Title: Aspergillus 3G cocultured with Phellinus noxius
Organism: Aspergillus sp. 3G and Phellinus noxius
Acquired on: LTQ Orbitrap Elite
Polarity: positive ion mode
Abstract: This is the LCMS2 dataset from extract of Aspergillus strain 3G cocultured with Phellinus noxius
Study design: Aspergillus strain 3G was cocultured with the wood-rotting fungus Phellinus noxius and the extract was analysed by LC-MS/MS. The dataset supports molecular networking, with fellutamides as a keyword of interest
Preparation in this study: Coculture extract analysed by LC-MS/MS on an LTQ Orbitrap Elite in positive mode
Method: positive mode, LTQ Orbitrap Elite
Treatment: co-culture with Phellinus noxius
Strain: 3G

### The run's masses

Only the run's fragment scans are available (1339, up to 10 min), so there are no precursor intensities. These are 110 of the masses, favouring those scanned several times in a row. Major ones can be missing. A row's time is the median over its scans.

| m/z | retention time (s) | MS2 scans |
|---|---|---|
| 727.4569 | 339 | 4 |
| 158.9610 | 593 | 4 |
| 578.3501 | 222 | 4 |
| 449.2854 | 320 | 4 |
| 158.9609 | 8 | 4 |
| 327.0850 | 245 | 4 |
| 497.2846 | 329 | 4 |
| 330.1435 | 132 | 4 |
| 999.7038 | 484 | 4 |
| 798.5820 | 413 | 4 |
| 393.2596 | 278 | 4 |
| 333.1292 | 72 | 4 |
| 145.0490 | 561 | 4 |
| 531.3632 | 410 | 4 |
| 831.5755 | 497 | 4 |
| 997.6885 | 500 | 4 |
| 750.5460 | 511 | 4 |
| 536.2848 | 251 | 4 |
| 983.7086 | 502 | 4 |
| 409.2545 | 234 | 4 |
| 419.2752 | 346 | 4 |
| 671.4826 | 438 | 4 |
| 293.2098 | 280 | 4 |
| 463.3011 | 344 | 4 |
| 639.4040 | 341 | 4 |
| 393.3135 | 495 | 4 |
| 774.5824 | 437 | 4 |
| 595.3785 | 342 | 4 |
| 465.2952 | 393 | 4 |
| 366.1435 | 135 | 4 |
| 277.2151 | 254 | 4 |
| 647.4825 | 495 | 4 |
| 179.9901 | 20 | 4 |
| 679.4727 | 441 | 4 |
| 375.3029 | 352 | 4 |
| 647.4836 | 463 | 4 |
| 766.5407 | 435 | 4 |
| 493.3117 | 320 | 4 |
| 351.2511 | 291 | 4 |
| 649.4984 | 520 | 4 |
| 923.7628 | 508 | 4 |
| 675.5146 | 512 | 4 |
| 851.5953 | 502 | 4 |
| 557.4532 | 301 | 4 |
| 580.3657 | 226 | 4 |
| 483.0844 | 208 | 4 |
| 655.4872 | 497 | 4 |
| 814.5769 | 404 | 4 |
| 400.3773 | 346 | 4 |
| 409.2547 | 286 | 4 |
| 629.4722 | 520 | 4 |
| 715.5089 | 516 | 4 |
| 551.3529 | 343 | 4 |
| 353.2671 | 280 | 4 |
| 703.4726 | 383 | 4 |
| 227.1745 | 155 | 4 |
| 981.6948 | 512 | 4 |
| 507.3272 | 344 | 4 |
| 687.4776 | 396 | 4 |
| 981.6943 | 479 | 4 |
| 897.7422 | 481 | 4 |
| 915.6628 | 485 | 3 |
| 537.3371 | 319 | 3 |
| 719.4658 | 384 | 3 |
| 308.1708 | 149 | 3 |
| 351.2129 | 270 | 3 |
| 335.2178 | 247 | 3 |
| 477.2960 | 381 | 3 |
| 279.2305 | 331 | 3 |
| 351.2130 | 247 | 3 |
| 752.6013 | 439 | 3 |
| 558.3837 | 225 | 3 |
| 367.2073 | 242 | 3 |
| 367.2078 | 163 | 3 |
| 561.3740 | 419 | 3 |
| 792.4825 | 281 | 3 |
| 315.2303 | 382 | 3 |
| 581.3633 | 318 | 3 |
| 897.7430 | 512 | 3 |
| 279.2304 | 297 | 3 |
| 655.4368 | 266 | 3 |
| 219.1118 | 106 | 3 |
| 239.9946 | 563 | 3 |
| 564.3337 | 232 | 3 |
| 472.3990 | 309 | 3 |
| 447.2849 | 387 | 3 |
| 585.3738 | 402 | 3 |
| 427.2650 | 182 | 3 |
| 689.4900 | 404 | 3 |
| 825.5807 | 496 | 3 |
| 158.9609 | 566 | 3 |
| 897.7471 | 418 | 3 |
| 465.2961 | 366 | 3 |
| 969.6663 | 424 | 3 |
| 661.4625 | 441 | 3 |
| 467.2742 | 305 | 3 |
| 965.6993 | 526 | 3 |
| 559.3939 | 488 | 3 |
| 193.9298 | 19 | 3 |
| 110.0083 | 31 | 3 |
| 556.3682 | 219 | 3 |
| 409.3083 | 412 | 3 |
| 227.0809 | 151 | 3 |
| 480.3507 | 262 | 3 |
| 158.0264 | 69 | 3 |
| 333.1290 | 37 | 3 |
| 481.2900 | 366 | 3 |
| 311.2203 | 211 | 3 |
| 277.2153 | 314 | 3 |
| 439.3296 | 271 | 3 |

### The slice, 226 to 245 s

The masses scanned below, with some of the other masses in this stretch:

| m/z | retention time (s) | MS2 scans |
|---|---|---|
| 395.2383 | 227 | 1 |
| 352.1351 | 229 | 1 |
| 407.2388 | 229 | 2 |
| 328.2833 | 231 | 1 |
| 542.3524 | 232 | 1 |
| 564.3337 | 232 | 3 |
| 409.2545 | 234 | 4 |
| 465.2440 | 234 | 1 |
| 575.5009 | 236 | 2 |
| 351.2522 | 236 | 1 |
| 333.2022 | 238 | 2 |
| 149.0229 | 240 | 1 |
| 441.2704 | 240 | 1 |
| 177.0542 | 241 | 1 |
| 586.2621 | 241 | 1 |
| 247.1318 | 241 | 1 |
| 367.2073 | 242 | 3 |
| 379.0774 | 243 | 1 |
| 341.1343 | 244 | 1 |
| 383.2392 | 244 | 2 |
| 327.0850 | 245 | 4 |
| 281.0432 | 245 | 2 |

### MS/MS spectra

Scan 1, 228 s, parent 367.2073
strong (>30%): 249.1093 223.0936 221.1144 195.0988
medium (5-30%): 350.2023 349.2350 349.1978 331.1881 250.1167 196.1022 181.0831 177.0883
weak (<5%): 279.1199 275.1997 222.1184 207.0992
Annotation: Ion formula C18H32NaO6+; adduct and structure open.
Peak assignments: 349.1978 C18H30NaO5+; 279.1199 C13H20NaO5+; 275.1997 C18H27O2+; 249.1093 C12H18NaO4+; 223.0936 C10H16NaO4+; 221.1144 C11H18NaO3+; 207.0992 C10H16NaO3+; 195.0988 C9H16NaO3+; 181.0831 C8H14NaO3+; 177.0883 C9H14NaO2+

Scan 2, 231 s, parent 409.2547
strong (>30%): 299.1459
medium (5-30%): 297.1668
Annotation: Ion C21H38NaO6+, likely [M+Na]+ of C21H38O6; structure open.
Peak assignments: 299.1459 C13H24NaO6+; 297.1668 C14H26NaO5+

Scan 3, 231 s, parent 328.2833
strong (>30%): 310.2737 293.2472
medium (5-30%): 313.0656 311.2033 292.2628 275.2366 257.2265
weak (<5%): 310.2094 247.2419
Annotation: Ion formula C19H38NO3+; adduct and structure open.
Peak assignments: 310.2737 C19H36NO2+; 293.2472 C19H33O2+; 292.2628 C19H34NO+; 275.2366 C19H31O+; 257.2265 C19H29+; 247.2419 C18H31+

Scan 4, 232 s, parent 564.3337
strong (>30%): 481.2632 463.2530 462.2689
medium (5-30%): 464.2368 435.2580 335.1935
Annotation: Tentative composition C26H47N5NaO7+. This ion alone may not settle the call.
Peak assignments: 481.2632 C21H38N4NaO7+; 464.2368 C21H35N3NaO7+; 335.1935 C16H28N2NaO4+

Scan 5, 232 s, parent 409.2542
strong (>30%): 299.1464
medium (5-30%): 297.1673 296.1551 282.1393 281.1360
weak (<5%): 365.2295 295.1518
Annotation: Ion C21H38NaO6+, likely [M+Na]+ of C21H38O6; structure open.
Peak assignments: 365.2295 C19H34NaO5+; 299.1464 C13H24NaO6+; 297.1673 C14H26NaO5+; 295.1518 C14H24NaO5+; 281.1360 C13H22NaO5+

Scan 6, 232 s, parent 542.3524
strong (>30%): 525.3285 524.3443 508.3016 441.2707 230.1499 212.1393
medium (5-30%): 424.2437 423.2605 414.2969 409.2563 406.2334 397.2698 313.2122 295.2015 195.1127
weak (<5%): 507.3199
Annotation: Tentative composition C26H48N5O7+.
Possible structures for C26H47N5O7 [M+H]+ (probability): 0.33 CCCCCCCCCC(O)CC(=O)NC(CC(N)=O)C(=O)NC(CCC(N)=O)C(=O)NC(C=O)C(C)C; 0.67 none of these
Peak assignments: 525.3285 C26H45N4O7+; 524.3443 C26H46N5O6+; 441.2707 C21H37N4O6+; 424.2437 C21H34N3O6+; 423.2605 C21H35N4O5+; 397.2698 C21H37N2O5+; 313.2122 C16H29N2O4+; 295.2015 C16H27N2O3+; 230.1499 C10H20N3O3+; 212.1393 C10H18N3O2+; 195.1127 C10H15N2O2+

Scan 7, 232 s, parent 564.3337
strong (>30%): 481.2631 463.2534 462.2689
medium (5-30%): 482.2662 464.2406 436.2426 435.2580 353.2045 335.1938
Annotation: Tentative composition C26H47N5NaO7+. This ion alone may not settle the call.
Peak assignments: 481.2631 C21H38N4NaO7+; 435.2580 C20H36N4NaO5+; 353.2045 C16H30N2NaO5+; 335.1938 C16H28N2NaO4+

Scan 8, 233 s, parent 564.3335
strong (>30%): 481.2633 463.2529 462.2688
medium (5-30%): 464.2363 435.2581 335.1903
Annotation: Tentative composition C26H47N5NaO7+. This ion alone may not settle the call.
Peak assignments: 464.2363 C21H35N3NaO7+; 335.1903 C11H28N4NaO6+

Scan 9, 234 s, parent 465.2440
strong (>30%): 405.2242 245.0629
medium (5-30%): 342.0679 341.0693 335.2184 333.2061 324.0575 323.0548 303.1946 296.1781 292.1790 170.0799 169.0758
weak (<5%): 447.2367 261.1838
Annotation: Tentative composition C23H38NaO8+.
Peak assignments: 405.2242 C21H34NaO6+; 335.2184 C18H32NaO4+; 333.2061 C20H29O4+; 303.1946 C19H27O3+; 261.1838 C17H25O2+; 245.0629 C8H14NaO7+

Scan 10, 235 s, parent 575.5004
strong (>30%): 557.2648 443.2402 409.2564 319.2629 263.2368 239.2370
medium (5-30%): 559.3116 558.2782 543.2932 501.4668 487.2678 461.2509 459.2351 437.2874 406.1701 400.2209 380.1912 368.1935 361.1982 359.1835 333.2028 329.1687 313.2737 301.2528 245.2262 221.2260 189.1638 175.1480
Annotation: Ion formula C37H67O4+; adduct and structure open.
Peak assignments: 501.4668 C34H61O2+; 319.2629 C21H35O2+; 313.2737 C19H37O3+; 301.2528 C21H33O+; 263.2368 C18H31O+; 245.2262 C18H29+; 239.2370 C16H31O+; 221.2260 C16H29+; 189.1638 C14H21+; 175.1480 C13H19+

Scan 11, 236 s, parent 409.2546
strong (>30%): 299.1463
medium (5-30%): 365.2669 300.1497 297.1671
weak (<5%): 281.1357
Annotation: Ion C21H38NaO6+, likely [M+Na]+ of C21H38O6; structure open.
Peak assignments: 365.2669 C20H38NaO4+; 299.1463 C13H24NaO6+; 297.1671 C14H26NaO5+; 281.1357 C13H22NaO5+

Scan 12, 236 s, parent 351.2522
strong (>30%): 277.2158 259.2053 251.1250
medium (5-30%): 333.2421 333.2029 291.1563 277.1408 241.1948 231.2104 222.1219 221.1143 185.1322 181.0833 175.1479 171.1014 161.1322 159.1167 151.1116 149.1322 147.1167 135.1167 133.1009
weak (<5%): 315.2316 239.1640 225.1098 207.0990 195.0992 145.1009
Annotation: Tentative composition C21H35O4+.
Peak assignments: 333.2421 C21H33O3+; 315.2316 C21H31O2+; 277.2158 C18H29O2+; 259.2053 C18H27O+; 241.1948 C18H25+; 239.1640 C14H23O3+; 231.2104 C17H27+; 185.1322 C14H17+; 175.1479 C13H19+; 171.1014 C9H15O3+; 161.1322 C12H17+; 159.1167 C12H15+; 151.1116 C10H15O+; 149.1322 C11H17+; 147.1167 C11H15+; 145.1009 C11H13+; 135.1167 C10H15+; 133.1009 C10H13+

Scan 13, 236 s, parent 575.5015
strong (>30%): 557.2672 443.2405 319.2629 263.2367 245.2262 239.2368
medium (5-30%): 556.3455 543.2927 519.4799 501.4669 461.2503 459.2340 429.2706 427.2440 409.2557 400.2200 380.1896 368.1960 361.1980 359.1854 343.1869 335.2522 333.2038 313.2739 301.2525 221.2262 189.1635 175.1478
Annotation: Tentative composition C37H67O4+.
Peak assignments: 501.4669 C34H61O2+; 319.2629 C21H35O2+; 313.2739 C19H37O3+; 301.2525 C21H33O+; 263.2367 C18H31O+; 245.2262 C18H29+; 239.2368 C16H31O+; 221.2262 C16H29+; 189.1635 C14H21+; 175.1478 C13H19+

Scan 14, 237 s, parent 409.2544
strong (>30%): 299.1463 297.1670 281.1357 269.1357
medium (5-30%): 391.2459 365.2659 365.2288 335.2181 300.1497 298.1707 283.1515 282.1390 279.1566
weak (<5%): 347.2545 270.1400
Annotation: Ion C21H38NaO6+, likely [M+Na]+ of C21H38O6; structure open.
Peak assignments: 391.2459 C21H36NaO5+; 365.2659 C20H38NaO4+; 365.2288 C19H34NaO5+; 347.2545 C20H36NaO3+; 335.2181 C18H32NaO4+; 299.1463 C13H24NaO6+; 297.1670 C14H26NaO5+; 283.1515 C13H24NaO5+; 281.1357 C13H22NaO5+; 279.1566 C14H24NaO4+; 269.1357 C12H22NaO5+

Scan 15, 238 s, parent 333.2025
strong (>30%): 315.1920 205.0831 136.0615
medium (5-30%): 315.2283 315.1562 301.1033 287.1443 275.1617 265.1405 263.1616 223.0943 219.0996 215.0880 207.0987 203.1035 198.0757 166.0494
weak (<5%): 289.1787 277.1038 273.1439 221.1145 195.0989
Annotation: Mass differences fit H2O to 315.1920, C5H8 to 265.1405. Small ions: 136.0615 C5H6N5+. Possible markers: 136.0615 (protonated adenine). Tentative formulas, best first: C16H25N6O2+, score 0.32. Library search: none.

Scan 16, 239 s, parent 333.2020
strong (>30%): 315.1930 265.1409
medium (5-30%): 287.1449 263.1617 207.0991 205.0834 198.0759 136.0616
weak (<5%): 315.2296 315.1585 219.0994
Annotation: Mass differences fit H2O to 315.1930, C5H8 to 265.1409. Tentative formulas, best first: C16H25N6O2+, score 0.58; C18H30NaO4+, score 0.42. The first would be C16H24N6O2 as [M+H]+. If C16H25N6O2+: assigned ions: 315.1930 C16H23N6O+, 265.1409 C11H17N6O2+, 263.1617 C12H19N6O+, 219.0994 C9H11N6O+, 207.0991 C8H11N6O+, 205.0834 C8H9N6O+, 136.0616 C5H6N5+. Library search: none.

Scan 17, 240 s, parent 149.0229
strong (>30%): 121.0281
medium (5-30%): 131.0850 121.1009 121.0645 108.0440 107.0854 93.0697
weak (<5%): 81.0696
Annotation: Ion formula C8H5O3+; adduct and structure open. Possibly formed in the source.
Peak assignments: 121.0281 C7H5O2+

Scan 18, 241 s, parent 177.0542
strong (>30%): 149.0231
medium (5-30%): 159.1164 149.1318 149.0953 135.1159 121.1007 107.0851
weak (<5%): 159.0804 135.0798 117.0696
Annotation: Likely Monoethyl phthalate, CCOC(=O)c1ccccc1C(=O)O or a close isomer (C10H10O4, [M+H-H2O]+).
Possible structures for C10H10O4 [M+H-H2O]+ (probability): 0.32 Monoethyl phthalate, CCOC(=O)c1ccccc1C(=O)O; 0.68 none of these
Peak assignments: 149.0231 C8H5O3+

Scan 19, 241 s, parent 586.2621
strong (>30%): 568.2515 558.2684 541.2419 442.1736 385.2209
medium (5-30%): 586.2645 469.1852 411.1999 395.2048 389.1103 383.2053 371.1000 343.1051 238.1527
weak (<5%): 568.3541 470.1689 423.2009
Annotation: Mass differences fit CO to 558.2684, CH3NO to 541.2419. No confident formula. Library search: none.

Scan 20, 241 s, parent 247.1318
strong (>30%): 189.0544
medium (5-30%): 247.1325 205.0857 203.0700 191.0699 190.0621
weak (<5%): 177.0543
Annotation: Ion formula C15H19O3+; adduct and structure open.
Peak assignments: 247.1325 precursor; 205.0857 C12H13O3+; 203.0700 C12H11O3+; 191.0699 C11H11O3+; 189.0544 C11H9O3+; 177.0543 C10H9O3+

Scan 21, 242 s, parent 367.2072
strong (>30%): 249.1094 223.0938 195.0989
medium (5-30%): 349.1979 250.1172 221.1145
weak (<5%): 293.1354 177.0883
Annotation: Ion C18H32NaO6+, likely [M+Na]+ of C18H32O6; structure open.
Peak assignments: 349.1979 C18H30NaO5+; 293.1354 C14H22NaO5+; 249.1094 C12H18NaO4+; 223.0938 C10H16NaO4+; 221.1145 C11H18NaO3+; 195.0989 C9H16NaO3+; 177.0883 C9H14NaO2+

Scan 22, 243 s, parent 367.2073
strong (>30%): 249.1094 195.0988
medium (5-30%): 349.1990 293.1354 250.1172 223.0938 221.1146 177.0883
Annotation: Ion formula C18H32NaO6+; adduct and structure open.
Peak assignments: 349.1990 C18H30NaO5+; 293.1354 C14H22NaO5+; 249.1094 C12H18NaO4+; 223.0938 C10H16NaO4+; 221.1146 C11H18NaO3+; 195.0988 C9H16NaO3+; 177.0883 C9H14NaO2+

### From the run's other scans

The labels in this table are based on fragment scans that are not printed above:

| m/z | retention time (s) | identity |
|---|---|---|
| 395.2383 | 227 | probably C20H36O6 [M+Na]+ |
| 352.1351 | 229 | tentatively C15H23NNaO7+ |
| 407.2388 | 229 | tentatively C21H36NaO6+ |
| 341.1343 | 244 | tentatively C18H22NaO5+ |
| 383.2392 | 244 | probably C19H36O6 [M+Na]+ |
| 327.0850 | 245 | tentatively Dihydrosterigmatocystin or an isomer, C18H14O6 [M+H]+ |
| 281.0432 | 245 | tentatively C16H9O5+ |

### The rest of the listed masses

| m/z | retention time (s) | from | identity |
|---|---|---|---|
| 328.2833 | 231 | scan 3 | C19H38NO3+ |
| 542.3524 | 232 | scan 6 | tentatively C26H48N5O7+ |
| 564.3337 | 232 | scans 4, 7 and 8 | tentatively C26H47N5NaO7+ |
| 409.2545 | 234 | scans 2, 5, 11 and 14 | probably C21H38O6 [M+Na]+ |
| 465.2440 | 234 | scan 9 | tentatively C23H38NaO8+ |
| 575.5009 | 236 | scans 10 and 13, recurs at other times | C37H67O4+ (perhaps background, or a peak's tail) |
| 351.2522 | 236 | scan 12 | tentatively C21H35O4+ |
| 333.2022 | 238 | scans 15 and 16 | unknown |
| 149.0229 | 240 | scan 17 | C8H5O3+ |
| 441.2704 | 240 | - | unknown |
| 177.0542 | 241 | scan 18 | likely Monoethyl phthalate or an isomer, C10H10O4 [M+H-H2O]+, usually a lab contaminant |
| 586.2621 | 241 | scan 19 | unknown |
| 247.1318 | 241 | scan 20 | C15H19O3+ |
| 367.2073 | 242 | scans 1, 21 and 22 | probably C18H32O6 [M+Na]+ |
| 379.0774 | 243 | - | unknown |